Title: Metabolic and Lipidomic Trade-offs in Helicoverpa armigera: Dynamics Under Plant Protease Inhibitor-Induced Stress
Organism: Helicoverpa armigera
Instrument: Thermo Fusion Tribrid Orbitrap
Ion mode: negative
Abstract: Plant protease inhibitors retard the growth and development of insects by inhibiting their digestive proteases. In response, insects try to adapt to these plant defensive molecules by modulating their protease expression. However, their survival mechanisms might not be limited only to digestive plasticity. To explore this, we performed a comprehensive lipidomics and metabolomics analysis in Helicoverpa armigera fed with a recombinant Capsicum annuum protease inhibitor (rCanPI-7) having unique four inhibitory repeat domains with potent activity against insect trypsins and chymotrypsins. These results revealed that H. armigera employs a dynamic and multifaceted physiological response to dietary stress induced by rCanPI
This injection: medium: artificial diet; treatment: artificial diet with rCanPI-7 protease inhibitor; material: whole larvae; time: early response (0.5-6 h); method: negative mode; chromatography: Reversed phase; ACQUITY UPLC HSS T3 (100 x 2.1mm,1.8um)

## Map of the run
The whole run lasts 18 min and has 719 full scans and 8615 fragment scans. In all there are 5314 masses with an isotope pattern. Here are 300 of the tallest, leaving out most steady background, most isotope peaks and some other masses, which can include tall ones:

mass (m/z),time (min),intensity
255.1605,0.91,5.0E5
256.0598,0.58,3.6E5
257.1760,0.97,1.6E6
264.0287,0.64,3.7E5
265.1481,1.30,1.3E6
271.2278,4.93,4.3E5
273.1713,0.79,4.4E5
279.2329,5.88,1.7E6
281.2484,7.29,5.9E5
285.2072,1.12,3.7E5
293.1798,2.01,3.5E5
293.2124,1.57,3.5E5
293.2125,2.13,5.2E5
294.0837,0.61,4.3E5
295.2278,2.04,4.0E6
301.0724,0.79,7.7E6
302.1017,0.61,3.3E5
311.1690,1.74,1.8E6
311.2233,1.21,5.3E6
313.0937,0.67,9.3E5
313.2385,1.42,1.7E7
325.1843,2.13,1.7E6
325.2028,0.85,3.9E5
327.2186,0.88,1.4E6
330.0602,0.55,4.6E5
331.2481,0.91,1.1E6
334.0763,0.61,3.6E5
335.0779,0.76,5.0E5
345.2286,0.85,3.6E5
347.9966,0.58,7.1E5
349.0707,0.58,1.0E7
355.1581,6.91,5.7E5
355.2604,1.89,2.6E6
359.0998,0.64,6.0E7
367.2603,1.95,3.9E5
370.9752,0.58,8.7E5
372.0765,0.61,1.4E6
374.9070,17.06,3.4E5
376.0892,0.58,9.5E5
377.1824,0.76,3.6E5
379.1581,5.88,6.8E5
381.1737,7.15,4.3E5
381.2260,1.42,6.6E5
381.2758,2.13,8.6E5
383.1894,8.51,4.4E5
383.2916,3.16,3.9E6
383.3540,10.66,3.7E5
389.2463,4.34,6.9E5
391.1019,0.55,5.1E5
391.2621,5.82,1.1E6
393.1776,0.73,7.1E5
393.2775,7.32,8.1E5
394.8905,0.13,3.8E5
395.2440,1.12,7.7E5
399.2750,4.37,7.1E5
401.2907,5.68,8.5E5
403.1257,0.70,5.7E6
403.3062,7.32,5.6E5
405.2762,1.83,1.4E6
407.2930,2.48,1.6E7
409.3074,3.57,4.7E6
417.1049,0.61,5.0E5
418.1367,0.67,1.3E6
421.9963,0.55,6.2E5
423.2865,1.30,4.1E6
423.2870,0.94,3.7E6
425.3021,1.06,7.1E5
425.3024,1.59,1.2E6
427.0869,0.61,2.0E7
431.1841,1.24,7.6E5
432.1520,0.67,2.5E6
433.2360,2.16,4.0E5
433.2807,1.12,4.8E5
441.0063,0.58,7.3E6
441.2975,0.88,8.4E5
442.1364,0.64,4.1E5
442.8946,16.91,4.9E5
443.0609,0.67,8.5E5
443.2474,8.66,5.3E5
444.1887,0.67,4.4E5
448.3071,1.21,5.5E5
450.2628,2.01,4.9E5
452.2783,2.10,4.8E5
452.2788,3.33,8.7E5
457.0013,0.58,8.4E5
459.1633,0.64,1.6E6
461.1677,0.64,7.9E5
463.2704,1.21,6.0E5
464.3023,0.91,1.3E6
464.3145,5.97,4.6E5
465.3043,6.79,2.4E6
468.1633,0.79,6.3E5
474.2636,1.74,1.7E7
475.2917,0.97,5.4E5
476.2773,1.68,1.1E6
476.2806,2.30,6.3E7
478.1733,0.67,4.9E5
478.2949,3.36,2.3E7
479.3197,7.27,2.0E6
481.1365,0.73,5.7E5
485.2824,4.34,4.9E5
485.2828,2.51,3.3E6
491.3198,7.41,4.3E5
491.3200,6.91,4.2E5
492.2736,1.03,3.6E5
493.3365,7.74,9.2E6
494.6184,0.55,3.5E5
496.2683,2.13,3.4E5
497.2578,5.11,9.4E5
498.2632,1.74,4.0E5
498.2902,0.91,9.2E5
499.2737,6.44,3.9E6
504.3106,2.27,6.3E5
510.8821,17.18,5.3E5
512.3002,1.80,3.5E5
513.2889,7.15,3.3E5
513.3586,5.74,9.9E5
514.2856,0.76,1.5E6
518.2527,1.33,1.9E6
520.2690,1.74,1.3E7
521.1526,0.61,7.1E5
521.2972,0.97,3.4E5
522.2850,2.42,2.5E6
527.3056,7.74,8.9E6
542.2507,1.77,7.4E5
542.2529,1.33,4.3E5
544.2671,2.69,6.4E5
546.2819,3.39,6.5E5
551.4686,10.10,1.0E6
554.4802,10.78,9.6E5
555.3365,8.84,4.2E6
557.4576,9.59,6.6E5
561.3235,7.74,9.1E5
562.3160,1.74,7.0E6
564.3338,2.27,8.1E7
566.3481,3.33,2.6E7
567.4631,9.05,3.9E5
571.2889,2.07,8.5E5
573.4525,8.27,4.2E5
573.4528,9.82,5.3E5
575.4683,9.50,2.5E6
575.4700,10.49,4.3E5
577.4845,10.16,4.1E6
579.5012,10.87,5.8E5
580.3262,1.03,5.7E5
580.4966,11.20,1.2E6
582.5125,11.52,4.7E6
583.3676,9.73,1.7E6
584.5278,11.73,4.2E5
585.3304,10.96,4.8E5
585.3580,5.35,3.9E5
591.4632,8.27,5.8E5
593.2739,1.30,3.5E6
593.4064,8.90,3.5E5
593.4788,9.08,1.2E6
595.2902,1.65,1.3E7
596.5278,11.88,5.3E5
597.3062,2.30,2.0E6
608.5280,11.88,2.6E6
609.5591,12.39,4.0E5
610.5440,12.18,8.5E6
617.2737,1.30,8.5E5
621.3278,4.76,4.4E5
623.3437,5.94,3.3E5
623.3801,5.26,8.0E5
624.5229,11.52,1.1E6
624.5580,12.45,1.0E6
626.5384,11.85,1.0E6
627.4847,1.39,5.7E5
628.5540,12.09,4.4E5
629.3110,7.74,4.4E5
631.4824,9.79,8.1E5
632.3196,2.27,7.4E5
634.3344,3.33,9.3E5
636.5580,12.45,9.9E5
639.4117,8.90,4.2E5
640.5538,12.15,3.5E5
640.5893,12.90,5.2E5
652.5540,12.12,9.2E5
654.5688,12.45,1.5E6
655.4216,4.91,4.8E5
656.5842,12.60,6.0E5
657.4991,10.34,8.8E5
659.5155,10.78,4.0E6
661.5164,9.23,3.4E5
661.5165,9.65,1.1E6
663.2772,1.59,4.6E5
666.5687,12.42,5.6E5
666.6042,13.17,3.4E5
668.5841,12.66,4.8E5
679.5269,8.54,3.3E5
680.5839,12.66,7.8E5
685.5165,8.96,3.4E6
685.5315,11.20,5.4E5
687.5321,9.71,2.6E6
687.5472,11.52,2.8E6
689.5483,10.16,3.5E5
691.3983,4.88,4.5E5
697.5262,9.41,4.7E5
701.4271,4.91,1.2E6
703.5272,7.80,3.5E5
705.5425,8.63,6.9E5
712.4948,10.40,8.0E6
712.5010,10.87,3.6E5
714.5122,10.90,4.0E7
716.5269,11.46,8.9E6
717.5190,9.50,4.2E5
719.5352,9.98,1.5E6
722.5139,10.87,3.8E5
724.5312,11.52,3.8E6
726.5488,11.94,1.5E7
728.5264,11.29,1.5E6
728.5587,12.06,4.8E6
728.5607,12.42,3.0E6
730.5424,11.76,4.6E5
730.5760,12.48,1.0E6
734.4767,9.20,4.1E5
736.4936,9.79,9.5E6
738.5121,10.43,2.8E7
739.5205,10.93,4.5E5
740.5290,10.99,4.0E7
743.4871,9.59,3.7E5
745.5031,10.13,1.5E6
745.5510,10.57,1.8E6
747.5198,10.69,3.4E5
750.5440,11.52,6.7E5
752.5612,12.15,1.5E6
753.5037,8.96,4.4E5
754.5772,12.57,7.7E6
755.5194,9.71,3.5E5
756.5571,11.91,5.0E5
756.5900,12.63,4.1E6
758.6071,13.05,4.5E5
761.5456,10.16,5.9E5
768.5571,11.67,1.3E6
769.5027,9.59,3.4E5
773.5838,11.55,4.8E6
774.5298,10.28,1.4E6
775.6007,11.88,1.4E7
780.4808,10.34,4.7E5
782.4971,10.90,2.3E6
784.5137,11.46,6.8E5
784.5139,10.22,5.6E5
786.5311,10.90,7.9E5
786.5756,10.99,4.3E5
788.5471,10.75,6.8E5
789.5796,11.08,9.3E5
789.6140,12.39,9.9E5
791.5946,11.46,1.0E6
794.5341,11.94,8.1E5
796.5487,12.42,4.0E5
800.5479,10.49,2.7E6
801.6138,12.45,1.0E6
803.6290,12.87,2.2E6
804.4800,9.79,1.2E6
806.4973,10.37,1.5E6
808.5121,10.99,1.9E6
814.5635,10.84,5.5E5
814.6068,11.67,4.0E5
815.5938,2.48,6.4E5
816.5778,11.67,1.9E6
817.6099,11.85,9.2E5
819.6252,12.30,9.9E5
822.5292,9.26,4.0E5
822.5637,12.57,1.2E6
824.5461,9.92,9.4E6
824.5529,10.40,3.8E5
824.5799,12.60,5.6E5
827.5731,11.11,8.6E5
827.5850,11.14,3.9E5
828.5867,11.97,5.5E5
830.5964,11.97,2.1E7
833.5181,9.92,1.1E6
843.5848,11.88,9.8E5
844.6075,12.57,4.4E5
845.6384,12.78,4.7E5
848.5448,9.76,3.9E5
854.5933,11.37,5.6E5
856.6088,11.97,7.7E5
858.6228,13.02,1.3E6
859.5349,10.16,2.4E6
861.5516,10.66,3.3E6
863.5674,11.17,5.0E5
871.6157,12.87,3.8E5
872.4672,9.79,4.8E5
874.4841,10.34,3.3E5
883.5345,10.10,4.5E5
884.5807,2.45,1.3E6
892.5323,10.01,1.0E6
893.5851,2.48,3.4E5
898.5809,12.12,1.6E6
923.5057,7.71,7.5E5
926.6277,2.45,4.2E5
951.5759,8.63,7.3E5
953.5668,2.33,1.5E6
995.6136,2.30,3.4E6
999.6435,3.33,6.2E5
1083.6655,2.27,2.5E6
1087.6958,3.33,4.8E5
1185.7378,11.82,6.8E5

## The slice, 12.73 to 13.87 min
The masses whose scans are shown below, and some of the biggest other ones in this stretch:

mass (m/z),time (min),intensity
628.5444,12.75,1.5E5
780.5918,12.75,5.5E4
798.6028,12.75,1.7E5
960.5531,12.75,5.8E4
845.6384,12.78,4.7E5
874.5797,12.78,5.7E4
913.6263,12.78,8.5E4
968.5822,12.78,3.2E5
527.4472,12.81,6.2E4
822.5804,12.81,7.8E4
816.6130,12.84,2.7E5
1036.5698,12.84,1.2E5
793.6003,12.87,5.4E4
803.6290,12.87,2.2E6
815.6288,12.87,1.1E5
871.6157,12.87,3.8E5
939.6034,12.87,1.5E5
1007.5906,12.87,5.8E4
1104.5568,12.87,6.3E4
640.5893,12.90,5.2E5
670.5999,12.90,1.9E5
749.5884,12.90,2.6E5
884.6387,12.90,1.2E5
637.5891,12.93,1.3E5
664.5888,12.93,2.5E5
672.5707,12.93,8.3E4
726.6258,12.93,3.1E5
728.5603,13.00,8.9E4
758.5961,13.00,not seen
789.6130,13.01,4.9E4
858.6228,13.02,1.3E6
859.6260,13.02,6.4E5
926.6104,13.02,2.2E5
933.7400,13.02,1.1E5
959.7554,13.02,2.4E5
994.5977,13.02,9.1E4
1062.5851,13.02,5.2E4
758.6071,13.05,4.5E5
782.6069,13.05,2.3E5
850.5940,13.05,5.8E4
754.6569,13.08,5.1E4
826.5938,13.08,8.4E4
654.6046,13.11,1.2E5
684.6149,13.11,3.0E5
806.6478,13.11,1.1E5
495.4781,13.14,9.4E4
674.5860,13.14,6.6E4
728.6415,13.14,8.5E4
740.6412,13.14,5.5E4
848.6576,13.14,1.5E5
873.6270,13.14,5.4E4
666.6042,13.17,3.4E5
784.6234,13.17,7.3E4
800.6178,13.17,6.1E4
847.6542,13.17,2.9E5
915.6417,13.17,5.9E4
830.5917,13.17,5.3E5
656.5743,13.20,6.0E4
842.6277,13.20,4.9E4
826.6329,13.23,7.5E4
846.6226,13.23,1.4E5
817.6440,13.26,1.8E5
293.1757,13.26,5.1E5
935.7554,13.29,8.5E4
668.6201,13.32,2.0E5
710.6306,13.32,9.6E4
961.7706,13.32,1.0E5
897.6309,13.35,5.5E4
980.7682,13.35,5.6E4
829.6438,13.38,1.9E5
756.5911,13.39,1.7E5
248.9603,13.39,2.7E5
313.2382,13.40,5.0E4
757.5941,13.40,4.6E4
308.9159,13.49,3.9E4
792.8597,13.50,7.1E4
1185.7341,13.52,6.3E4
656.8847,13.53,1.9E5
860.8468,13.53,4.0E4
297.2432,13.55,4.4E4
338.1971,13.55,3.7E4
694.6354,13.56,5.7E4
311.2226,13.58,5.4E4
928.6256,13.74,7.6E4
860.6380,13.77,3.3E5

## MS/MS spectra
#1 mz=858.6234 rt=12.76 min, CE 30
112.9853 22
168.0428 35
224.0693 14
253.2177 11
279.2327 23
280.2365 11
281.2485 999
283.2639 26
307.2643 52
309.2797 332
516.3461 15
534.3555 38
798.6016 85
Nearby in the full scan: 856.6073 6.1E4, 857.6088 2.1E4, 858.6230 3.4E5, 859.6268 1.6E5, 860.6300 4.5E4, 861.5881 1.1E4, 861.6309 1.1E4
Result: Level 3: PC 18:1_20:1 | C46H88NO8P | [M+HCOO]-. Chain lengths come from the fragments; sn-positions and double-bond positions are open.
Peaks: 281.2485 = C18H33O2- | 307.2643 = C20H35O2- | 309.2797 = C20H37O2- | 798.6016 = C45H85NO8P- loss of C2H4O2

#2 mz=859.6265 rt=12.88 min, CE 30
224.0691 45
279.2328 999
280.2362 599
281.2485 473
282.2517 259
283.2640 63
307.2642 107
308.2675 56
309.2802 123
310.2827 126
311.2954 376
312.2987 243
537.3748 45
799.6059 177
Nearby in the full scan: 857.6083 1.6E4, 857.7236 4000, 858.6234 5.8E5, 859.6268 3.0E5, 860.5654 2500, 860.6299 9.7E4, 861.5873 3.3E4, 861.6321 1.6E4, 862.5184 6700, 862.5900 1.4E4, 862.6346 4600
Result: A weak lead: PC 38:2, C46H88NO8P, [M+HCOO]-. The selected precursor is its M+1 isotope peak. Estimated probability 0.55.

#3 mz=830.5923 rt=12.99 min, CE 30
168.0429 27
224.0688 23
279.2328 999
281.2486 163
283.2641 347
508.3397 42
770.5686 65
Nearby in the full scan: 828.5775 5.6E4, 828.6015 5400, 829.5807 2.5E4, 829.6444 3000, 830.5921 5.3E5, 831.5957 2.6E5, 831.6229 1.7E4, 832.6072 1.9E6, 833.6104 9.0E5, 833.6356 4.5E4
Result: Lipid: PC 36:2 (C44H84NO8P, [M+HCOO]-). Sum composition; the individual chains are not resolved.
Peaks: 279.2328 = C18H31O2- | 281.2486 = C18H33O2- | 283.2641 = C18H35O2- | 508.3397 = C25H51NO7P- | 770.5686 = C43H81NO8P- loss of C2H4O2

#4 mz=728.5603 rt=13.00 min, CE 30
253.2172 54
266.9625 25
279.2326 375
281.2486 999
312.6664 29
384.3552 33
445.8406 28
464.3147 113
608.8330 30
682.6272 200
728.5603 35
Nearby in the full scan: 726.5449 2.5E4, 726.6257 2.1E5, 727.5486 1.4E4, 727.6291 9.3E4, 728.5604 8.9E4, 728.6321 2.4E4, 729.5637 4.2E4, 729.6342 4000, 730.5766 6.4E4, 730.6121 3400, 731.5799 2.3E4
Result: Ion C41H79NO7P-, likely [M-H]- of C41H80NO7P; structure open. Estimated probability 0.97.
Peaks: 253.2172 = C16H29O2- | 279.2326 = C18H31O2- | 281.2486 = C18H33O2- | 464.3147 = C23H47NO6P- | 728.5603 = C41H79NO7P- precursor

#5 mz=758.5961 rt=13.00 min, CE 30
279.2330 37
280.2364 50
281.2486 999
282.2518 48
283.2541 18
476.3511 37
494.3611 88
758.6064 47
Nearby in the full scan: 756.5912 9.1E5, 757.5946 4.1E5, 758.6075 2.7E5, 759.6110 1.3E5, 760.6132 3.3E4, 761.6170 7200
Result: A weak lead: PE O-38:2, C43H84NO7P, [M-H]-. The selected precursor is its M+2 isotope peak. Estimated probability 0.53.

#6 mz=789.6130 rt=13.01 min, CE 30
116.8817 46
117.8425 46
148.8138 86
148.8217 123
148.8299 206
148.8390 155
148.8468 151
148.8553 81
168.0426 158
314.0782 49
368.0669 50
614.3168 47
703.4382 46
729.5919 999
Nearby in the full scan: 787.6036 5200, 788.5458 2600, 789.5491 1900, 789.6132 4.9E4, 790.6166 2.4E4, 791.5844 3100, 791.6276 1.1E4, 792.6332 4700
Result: Level 3: SM 37:1;O2 | C42H85N2O6P | [M+HCOO]-. Only the total of carbons and double bonds is known.
Peaks: 168.0426 = C4H11NO4P- | 314.0782 = C13H17NO6P- | 729.5919 = C41H82N2O6P- loss of C2H4O2

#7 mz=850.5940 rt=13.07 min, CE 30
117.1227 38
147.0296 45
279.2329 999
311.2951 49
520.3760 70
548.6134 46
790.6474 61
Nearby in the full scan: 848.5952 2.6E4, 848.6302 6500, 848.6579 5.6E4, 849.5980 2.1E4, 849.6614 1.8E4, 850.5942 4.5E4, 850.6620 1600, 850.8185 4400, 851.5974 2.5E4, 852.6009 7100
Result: A weak lead: PE O-40:3, C45H86NO7P, [M-H+HCOONa]-. Another ion of the same compound would help confirm this. Estimated probability 0.67.
Peaks: 147.0296 = C5H7O5- | 279.2329 = C18H31O2- | 311.2951 = C20H39O2- | 548.6134 = C38H78N-

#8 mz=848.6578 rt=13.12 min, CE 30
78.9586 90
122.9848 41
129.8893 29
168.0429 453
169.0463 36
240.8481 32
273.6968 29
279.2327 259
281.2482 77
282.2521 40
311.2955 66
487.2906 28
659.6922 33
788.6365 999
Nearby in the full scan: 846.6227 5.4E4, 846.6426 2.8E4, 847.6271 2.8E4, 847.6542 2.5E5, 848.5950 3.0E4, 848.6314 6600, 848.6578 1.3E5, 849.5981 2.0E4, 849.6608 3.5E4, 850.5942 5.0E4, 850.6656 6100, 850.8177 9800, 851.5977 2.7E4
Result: Probably SM 40:1;O3, C45H91N2O7P, as [M+HCOO]-. The selected precursor is its M+1 isotope peak. Estimated probability 0.72.

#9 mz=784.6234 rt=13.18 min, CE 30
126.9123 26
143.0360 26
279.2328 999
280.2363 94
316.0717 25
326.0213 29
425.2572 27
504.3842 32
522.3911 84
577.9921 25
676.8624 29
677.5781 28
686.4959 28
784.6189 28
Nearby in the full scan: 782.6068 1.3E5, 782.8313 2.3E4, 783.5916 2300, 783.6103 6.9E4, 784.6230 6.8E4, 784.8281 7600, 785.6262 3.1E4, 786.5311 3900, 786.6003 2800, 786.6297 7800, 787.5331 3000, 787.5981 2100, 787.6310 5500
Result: Probably PE O-40:2, C45H88NO7P, as [M-H]-. Estimated probability 0.70.
Peaks: 279.2328 = C18H31O2- | 522.3911 = C27H57NO6P- | 784.6189 = C45H87NO7P- precursor

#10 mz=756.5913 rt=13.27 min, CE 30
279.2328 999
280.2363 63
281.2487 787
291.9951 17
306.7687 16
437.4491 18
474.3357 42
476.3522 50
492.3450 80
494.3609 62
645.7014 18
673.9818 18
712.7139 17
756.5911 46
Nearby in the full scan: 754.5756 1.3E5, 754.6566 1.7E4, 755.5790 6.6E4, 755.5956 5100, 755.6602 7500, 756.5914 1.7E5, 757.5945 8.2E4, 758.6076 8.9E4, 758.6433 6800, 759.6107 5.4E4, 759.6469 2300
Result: Ion C43H83NO7P-, likely [M-H]- of C43H84NO7P; structure open. Estimated probability 0.99.
Peaks: 279.2328 = C18H31O2- | 281.2487 = C18H33O2- | 474.3357 = C25H49NO5P- | 476.3522 = C25H51NO5P- | 492.3450 = C25H51NO6P- | 494.3609 = C25H53NO6P- | 756.5911 = C43H83NO7P- precursor

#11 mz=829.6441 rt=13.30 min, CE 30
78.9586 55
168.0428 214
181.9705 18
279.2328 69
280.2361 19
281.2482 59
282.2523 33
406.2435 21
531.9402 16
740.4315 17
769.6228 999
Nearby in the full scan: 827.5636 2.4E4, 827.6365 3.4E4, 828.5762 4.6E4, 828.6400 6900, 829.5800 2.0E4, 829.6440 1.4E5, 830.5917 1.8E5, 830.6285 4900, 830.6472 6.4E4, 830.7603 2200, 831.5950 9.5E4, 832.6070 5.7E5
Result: Lipid: SM 40:2;O2 (C45H89N2O6P, [M+HCOO]-).
Peaks: 78.9586 = O3P- | 168.0428 = C4H11NO4P- | 279.2328 = C18H31O2- | 281.2482 = C18H33O2- | 769.6228 = C44H86N2O6P- loss of C2H4O2

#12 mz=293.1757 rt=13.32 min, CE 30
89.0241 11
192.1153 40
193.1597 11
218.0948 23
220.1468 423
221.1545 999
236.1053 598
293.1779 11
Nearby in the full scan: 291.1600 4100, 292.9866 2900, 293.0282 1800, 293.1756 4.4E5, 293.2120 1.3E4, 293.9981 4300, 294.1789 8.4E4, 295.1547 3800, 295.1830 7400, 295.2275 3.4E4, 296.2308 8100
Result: The ion is best explained as C17H25O4-.
Peaks: 220.1468 = C14H20O2-• | 221.1545 = C14H21O2- loss of C3H4O2 | 236.1053 = C13H16O4-• | 293.1779 = C17H25O4- precursor

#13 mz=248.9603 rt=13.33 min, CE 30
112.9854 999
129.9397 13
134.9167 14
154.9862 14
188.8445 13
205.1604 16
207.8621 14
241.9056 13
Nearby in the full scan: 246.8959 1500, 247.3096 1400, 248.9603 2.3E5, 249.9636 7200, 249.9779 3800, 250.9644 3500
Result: Likely inorganic or metal-containing ion. Estimated probability 0.65.

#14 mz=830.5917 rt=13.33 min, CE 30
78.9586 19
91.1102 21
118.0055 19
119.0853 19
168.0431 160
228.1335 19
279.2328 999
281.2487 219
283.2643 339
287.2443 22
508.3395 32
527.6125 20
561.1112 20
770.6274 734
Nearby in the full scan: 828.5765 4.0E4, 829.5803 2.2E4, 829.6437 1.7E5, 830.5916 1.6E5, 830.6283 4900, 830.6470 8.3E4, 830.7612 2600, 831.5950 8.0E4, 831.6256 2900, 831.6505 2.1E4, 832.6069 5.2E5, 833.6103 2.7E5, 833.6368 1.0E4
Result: Ion C45H85NO10P-, likely [M+HCOO]- of C44H84NO8P; structure open. Estimated probability 0.98.
Peaks: 168.0431 = C4H11NO4P- | 279.2328 = C18H31O2- | 281.2487 = C18H33O2- | 283.2643 = C18H35O2-

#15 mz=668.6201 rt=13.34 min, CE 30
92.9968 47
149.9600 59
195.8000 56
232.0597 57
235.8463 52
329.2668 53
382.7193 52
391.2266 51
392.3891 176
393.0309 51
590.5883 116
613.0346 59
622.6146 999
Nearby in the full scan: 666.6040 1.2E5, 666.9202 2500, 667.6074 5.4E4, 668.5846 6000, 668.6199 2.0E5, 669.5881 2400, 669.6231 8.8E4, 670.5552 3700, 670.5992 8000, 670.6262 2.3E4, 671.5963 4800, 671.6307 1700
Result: The ion is C41H82NO5-. This scan alone may not settle the call. Estimated probability 0.93.
Peaks: 392.3891 = C26H50NO- | 590.5883 = C39H76NO2- loss of C2H6O3 | 622.6146 = C40H80NO3- loss of CH2O2

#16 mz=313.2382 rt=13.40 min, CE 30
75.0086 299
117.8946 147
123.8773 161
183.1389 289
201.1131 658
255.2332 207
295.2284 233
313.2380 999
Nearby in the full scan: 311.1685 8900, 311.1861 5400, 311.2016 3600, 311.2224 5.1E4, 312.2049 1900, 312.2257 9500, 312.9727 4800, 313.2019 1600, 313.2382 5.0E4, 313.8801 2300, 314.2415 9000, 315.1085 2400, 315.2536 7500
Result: Probably FA 18:1;O2, C18H34O4, as [M-H]-. Estimated probability 0.75.
Peaks: 75.0086 = C2H3O3- | 183.1389 = C11H19O2- loss of C7H14O2 | 201.1131 = C10H17O4- loss of C8H16 | 255.2332 = C16H31O2- loss of C2H2O2 | 295.2284 = C18H31O3- loss of H2O | 313.2380 = C18H33O4- precursor

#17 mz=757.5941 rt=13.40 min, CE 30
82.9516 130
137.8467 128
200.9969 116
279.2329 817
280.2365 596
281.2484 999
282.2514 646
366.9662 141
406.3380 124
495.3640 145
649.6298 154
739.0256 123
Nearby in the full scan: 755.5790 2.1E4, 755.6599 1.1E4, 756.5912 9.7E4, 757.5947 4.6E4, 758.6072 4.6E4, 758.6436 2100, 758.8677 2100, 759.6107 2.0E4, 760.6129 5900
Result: The ion is C43H83NO7P-. The selected precursor is its M+1 isotope peak.

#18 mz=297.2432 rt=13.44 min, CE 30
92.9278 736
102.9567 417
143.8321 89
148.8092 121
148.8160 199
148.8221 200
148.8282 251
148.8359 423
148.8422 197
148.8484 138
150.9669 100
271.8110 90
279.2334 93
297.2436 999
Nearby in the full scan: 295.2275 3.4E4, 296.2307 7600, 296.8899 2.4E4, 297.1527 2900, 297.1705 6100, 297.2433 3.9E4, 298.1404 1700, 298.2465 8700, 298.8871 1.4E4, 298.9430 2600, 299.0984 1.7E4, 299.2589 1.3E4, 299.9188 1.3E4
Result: Likely inorganic or metal-containing ion. This scan alone may not settle the call. Estimated probability 0.78.

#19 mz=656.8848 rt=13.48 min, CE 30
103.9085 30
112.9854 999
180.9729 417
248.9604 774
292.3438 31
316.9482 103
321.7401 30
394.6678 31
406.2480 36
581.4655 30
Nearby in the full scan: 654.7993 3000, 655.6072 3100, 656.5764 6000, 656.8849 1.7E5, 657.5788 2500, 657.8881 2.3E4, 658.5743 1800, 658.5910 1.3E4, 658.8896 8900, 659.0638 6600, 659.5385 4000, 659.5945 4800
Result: Likely inorganic or metal-containing ion. Estimated probability 0.80.

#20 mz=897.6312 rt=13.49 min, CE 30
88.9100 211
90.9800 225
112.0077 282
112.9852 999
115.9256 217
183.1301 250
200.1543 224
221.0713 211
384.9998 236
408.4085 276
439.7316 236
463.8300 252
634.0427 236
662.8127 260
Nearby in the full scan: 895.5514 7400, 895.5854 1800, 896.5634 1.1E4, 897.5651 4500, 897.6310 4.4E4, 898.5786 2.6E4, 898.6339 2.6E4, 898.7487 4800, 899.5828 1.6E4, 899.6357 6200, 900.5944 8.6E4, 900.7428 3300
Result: Elutes with scan 11, and together they fit one molecule, C45H89N2O6P, as [M+HCOO]- there and [M+HCOO+HCOONa]- here. That would make the ion C47H91N2NaO10P-.
Peaks: 90.9800 = C3NaO2- | 112.9852 = C2H2NaO4-

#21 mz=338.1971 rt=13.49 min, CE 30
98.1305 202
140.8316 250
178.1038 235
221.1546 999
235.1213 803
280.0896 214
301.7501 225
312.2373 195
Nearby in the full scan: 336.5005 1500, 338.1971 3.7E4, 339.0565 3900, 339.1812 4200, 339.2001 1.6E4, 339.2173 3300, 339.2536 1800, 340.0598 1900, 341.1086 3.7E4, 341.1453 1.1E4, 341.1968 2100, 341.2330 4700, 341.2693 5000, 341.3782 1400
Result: Tentative composition C18H28NO5-. Estimated probability 0.73.
Peaks: 221.1546 = C14H21O2- loss of C4H7NO3 | 235.1213 = C13H17NO3-•

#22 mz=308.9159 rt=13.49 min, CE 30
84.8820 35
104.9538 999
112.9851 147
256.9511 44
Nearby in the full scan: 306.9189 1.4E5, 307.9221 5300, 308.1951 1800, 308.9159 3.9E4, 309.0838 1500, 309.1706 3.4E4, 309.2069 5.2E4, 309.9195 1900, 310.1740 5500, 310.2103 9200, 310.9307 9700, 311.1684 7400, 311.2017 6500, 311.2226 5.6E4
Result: Likely inorganic or metal-containing ion. Estimated probability 0.65. The spectrum may be mixed.

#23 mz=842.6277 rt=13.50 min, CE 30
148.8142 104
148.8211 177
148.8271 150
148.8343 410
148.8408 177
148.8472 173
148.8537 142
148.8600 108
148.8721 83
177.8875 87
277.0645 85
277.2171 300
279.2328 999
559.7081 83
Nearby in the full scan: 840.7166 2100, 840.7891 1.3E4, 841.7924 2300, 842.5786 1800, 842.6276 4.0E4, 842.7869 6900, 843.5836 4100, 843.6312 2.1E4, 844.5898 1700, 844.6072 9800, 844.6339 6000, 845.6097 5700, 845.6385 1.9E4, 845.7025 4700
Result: A weak lead: PC O-38:3, C46H88NO7P, [M+HCOO]-. Much of the strong signal is not assigned to this ion.

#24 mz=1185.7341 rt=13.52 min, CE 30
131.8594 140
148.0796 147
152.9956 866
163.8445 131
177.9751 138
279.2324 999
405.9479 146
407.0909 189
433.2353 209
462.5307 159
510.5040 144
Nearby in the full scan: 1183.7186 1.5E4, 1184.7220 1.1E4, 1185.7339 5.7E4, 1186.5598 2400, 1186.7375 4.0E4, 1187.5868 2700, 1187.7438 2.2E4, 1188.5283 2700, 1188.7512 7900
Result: Ion C63H111O16P2-, likely [M-H]- of C63H112O16P2; structure open. This scan alone may not settle the call. Estimated probability 0.71.
Chance of each structure for C63H112O16P2 [M-H]-: CCCCCC=CCC=CCCCCCCCC(=O)OCC(O)COP(=O)(O)OCC(O)COP(=O)(O)OCC(COC(=O)CCCCCCCC=CCC=CCCCCC)OC(=O)CCCCCCCC=CCC=CCCCCC, p=0.25 | 1,2,2'-trilinoleoyl-,1'-monolysocardiolipin, CCCCCC=CCC=CCCCCCCCC(=O)OCC(COP(=O)(O)OCC(O)COP(=O)(O)OCC(CO)OC(=O)CCCCCCCC=CCC=CCCCCC)OC(=O)CCCCCCCC=CCC=CCCCCC, p=0.06 | not listed, p=0.69
Peaks: 152.9956 = C3H6O5P- | 279.2324 = C18H31O2- | 405.9479 = C12H8O12P2-• | 433.2353 = C21H38O7P-

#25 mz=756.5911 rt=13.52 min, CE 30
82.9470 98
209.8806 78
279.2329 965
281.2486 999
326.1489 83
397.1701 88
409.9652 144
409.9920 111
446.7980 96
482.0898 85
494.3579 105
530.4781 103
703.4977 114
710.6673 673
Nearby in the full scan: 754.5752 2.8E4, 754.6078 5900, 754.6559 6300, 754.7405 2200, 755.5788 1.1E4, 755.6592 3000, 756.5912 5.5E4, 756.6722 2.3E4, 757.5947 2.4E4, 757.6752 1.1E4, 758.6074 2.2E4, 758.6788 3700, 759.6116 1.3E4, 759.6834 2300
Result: Ion C43H83NO7P-, likely [M-H]- of C43H84NO7P; structure open. Estimated probability 0.92. Class: Glycerophospholipids. This scan alone may not settle the call.
Peaks: 279.2329 = C18H31O2- | 281.2486 = C18H33O2-

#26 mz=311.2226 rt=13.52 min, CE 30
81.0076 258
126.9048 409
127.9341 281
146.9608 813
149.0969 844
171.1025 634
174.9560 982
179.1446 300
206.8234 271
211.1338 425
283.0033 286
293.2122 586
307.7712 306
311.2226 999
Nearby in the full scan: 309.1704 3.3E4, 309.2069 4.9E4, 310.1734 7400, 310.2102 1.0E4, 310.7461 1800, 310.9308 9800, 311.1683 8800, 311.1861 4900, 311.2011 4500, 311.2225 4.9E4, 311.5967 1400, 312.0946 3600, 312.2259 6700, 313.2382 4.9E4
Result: The ion is C18H31O4-.

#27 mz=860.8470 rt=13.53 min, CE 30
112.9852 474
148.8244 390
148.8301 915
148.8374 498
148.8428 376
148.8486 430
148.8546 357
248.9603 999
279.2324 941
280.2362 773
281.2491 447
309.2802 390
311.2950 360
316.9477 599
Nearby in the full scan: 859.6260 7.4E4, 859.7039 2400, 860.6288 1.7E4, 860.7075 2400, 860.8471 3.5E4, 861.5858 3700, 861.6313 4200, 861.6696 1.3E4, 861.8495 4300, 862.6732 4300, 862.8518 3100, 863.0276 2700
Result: Reads as salt cluster ion (C13H13O26Na12-). Estimated probability 0.52.

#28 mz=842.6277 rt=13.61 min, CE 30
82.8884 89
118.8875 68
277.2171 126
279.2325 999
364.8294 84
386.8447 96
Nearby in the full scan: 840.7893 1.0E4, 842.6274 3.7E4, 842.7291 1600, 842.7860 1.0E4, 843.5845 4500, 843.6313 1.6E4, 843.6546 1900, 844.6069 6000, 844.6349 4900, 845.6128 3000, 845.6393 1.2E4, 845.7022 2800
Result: Probably PC O-38:3, C46H88NO7P, as [M+HCOO]-. Estimated probability 0.82.
Peaks: 277.2171 = C18H29O2- | 279.2325 = C18H31O2-

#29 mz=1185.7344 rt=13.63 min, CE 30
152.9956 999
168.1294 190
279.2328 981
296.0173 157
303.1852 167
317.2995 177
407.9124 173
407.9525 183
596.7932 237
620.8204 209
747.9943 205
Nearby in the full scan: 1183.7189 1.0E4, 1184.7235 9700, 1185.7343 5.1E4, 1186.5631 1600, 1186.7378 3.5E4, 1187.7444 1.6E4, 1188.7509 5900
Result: Tentative composition C63H111O16P2-. Estimated probability 0.63.
Chance of each structure for C63H112O16P2 [M-H]-: CCCCCC=CCC=CCCCCCCCC(=O)OCC(O)COP(=O)(O)OCC(O)COP(=O)(O)OCC(COC(=O)CCCCCCCC=CCC=CCCCCC)OC(=O)CCCCCCCC=CCC=CCCCCC, p=0.46 | not listed, p=0.54
Peaks: 152.9956 = C3H6O5P- | 279.2328 = C18H31O2- | 303.1852 = C12H33O4P2- | 407.9124 = C7H6O16P2-•

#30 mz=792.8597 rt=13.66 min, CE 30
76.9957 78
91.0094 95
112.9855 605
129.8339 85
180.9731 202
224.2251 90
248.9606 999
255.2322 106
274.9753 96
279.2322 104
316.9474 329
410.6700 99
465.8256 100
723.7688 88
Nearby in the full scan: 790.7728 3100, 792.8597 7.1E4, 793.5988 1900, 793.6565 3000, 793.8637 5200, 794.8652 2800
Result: Reads as salt cluster ion (C12H8O20F6Na9-). Estimated probability 0.64.

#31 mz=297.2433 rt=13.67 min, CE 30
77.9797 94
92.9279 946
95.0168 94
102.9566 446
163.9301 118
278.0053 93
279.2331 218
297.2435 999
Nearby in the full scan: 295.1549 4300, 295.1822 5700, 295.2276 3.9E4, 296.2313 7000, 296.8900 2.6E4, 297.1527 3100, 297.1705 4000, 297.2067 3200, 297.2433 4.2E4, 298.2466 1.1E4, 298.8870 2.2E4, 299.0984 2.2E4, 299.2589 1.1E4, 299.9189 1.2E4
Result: Likely inorganic or metal-containing ion. Estimated probability 0.80.

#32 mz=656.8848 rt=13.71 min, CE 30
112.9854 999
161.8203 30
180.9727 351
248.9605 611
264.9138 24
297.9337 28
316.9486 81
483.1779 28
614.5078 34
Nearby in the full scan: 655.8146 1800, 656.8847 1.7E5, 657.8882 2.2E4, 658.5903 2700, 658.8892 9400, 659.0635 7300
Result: Likely inorganic or metal-containing ion. Estimated probability 0.80.

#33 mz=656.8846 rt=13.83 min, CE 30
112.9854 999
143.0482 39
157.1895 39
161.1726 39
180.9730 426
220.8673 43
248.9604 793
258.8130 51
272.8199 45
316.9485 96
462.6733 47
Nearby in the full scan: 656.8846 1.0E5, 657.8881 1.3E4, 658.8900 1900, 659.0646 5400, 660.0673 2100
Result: Likely inorganic or metal-containing ion. Estimated probability 0.80.

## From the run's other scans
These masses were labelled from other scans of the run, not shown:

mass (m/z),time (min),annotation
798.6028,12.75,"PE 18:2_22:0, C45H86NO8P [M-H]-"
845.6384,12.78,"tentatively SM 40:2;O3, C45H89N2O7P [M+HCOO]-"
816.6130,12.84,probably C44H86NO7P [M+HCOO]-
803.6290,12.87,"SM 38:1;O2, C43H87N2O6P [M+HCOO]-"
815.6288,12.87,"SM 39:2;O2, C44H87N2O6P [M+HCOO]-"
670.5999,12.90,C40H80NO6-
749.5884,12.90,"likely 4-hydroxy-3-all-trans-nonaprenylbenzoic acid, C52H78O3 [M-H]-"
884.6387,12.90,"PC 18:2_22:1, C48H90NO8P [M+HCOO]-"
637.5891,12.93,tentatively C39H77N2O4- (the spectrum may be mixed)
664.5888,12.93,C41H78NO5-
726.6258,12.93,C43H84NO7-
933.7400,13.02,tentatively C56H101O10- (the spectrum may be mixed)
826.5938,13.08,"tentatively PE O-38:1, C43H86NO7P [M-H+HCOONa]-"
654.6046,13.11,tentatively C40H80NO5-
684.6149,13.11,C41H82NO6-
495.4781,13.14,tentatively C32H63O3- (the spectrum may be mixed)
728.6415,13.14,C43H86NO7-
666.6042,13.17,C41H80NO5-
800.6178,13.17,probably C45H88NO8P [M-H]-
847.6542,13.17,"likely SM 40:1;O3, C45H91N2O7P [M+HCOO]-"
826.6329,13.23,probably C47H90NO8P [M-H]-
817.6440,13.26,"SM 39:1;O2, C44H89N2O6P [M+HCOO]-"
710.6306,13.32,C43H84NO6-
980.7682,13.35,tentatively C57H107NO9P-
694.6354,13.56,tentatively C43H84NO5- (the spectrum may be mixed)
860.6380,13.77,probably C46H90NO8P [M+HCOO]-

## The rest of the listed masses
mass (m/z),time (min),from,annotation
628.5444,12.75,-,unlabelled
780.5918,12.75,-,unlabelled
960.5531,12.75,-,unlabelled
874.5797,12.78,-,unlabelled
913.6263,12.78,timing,probably [M+HCOO+HCOONa]- of the molecule that gives 845.6384 (tentatively SM 40:2;O3)
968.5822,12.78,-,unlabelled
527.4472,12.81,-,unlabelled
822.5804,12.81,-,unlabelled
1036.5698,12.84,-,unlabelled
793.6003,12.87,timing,probably [M+Cl]- of the molecule that gives 803.6290 (SM 38:1;O2)
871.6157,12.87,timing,probably [M+HCOO+HCOONa]- of the molecule that gives 803.6290 (SM 38:1;O2)
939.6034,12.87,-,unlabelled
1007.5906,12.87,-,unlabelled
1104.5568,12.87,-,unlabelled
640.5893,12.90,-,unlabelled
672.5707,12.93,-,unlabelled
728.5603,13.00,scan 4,probably C41H80NO7P [M-H]-
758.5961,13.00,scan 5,"perhaps an isotope peak of C43H83NO7P- (not in the survey scan, so doubtful)"
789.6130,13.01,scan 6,"SM 37:1;O2, C42H85N2O6P [M+HCOO]-"
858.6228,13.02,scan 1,"PC 18:1_20:1, C46H88NO8P [M+HCOO]-"
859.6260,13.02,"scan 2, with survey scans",probably an isotope peak of 858.6228
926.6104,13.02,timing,probably [M+HCOO+HCOONa]- of the molecule that gives 858.6228 (PC 18:1_20:1)
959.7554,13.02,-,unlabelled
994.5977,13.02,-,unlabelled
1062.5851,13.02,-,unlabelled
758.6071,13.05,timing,probably [M-H]- of the molecule that gives 826.5938 (tentatively PE O-38:1)
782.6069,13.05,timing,probably [M-H]- of the molecule that gives 850.5940 (tentatively PE O-40:3)
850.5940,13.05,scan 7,"tentatively PE O-40:3, C45H86NO7P [M-H+HCOONa]-"
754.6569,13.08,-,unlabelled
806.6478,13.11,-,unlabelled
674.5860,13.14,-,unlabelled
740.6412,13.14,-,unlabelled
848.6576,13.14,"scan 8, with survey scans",probably an isotope peak of 847.6542
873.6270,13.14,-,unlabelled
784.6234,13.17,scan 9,"likely PE O-40:2, C45H88NO7P [M-H]-"
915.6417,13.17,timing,probably [M+HCOO+HCOONa]- of the molecule that gives 847.6542 (likely SM 40:1;O3)
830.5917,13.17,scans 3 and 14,"PC 36:2, C44H84NO8P [M+HCOO]-"
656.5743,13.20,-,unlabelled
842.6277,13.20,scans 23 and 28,"likely PC O-38:3, C46H88NO7P [M+HCOO]-"
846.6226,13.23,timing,probably [M+HCOO]- of the molecule that gives 800.6178 (C45H88NO8P)
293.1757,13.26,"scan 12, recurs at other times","C17H25O4- (perhaps background, or a peak's tail)"
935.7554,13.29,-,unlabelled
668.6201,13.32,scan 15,probably C41H82NO5-
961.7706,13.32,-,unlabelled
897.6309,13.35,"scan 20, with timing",probably [M+HCOO+HCOONa]- of the molecule that gives 829.6438 (SM 40:2;O2)
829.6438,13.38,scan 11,"SM 40:2;O2, C45H89N2O6P [M+HCOO]-"
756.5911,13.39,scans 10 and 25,probably C43H84NO7P [M-H]-
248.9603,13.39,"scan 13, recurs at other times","probably an inorganic or metal-containing ion (perhaps background, or a peak's tail)"
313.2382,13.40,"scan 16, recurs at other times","likely FA 18:1;O2, C18H34O4 [M-H]- (perhaps background, or a peak's tail)"
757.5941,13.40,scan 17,perhaps an isotope peak of C43H83NO7P-
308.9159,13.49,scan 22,probably an inorganic or metal-containing ion
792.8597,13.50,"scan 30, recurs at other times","probably a salt cluster ion (perhaps background, or a peak's tail)"
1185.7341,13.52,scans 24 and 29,probably C63H112O16P2 [M-H]-
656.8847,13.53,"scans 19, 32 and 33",probably an inorganic or metal-containing ion
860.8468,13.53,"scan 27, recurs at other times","probably a salt cluster ion (perhaps background, or a peak's tail)"
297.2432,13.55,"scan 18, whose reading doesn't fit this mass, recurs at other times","unlabelled (perhaps background, or a peak's tail)"
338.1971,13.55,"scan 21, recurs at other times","tentatively C18H28NO5- (perhaps background, or a peak's tail)"
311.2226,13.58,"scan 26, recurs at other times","probably C18H31O4- (perhaps background, or a peak's tail)"
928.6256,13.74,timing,probably [M+HCOO+HCOONa]- of the molecule that gives 860.6380 (C46H90NO8P)

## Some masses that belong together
- At 12.78 min, 2 masses probably come from one molecule, tentatively SM 40:2;O3 (C45H89N2O7P): 845.6384 [M+HCOO]- and 913.6263 [M+HCOO+HCOONa]-.
- At 12.87 min, 3 masses probably come from one molecule, SM 38:1;O2 (C43H87N2O6P): 803.6290 [M+HCOO]-, 793.6003 [M+Cl]- and 871.6157 [M+HCOO+HCOONa]-.
- At 13.02 min, 2 masses probably come from one molecule, PC 18:1_20:1 (C46H88NO8P): 858.6228 [M+HCOO]- and 926.6104 [M+HCOO+HCOONa]-.
- At 13.05 min, 2 masses probably come from one molecule, tentatively PE O-40:3 (C45H86NO7P): 850.5940 [M-H+HCOONa]- and 782.6069 [M-H]-.
- At 13.08 min, 2 masses probably come from one molecule, tentatively PE O-38:1 (C43H86NO7P): 826.5938 [M-H+HCOONa]- and 758.6071 [M-H]-.
- At 13.17 min, 2 masses probably come from one molecule, likely SM 40:1;O3 (C45H91N2O7P): 847.6542 [M+HCOO]- and 915.6417 [M+HCOO+HCOONa]-.
- At 13.17 min, 2 masses probably come from one molecule, C45H88NO8P: 800.6178 [M-H]- and 846.6226 [M+HCOO]-.
- At 13.38 min, 2 masses probably come from one molecule, SM 40:2;O2 (C45H89N2O6P): 829.6438 [M+HCOO]- and 897.6309 [M+HCOO+HCOONa]-.
- At 13.77 min, 2 masses probably come from one molecule, C46H90NO8P: 860.6380 [M+HCOO]- and 928.6256 [M+HCOO+HCOONa]-.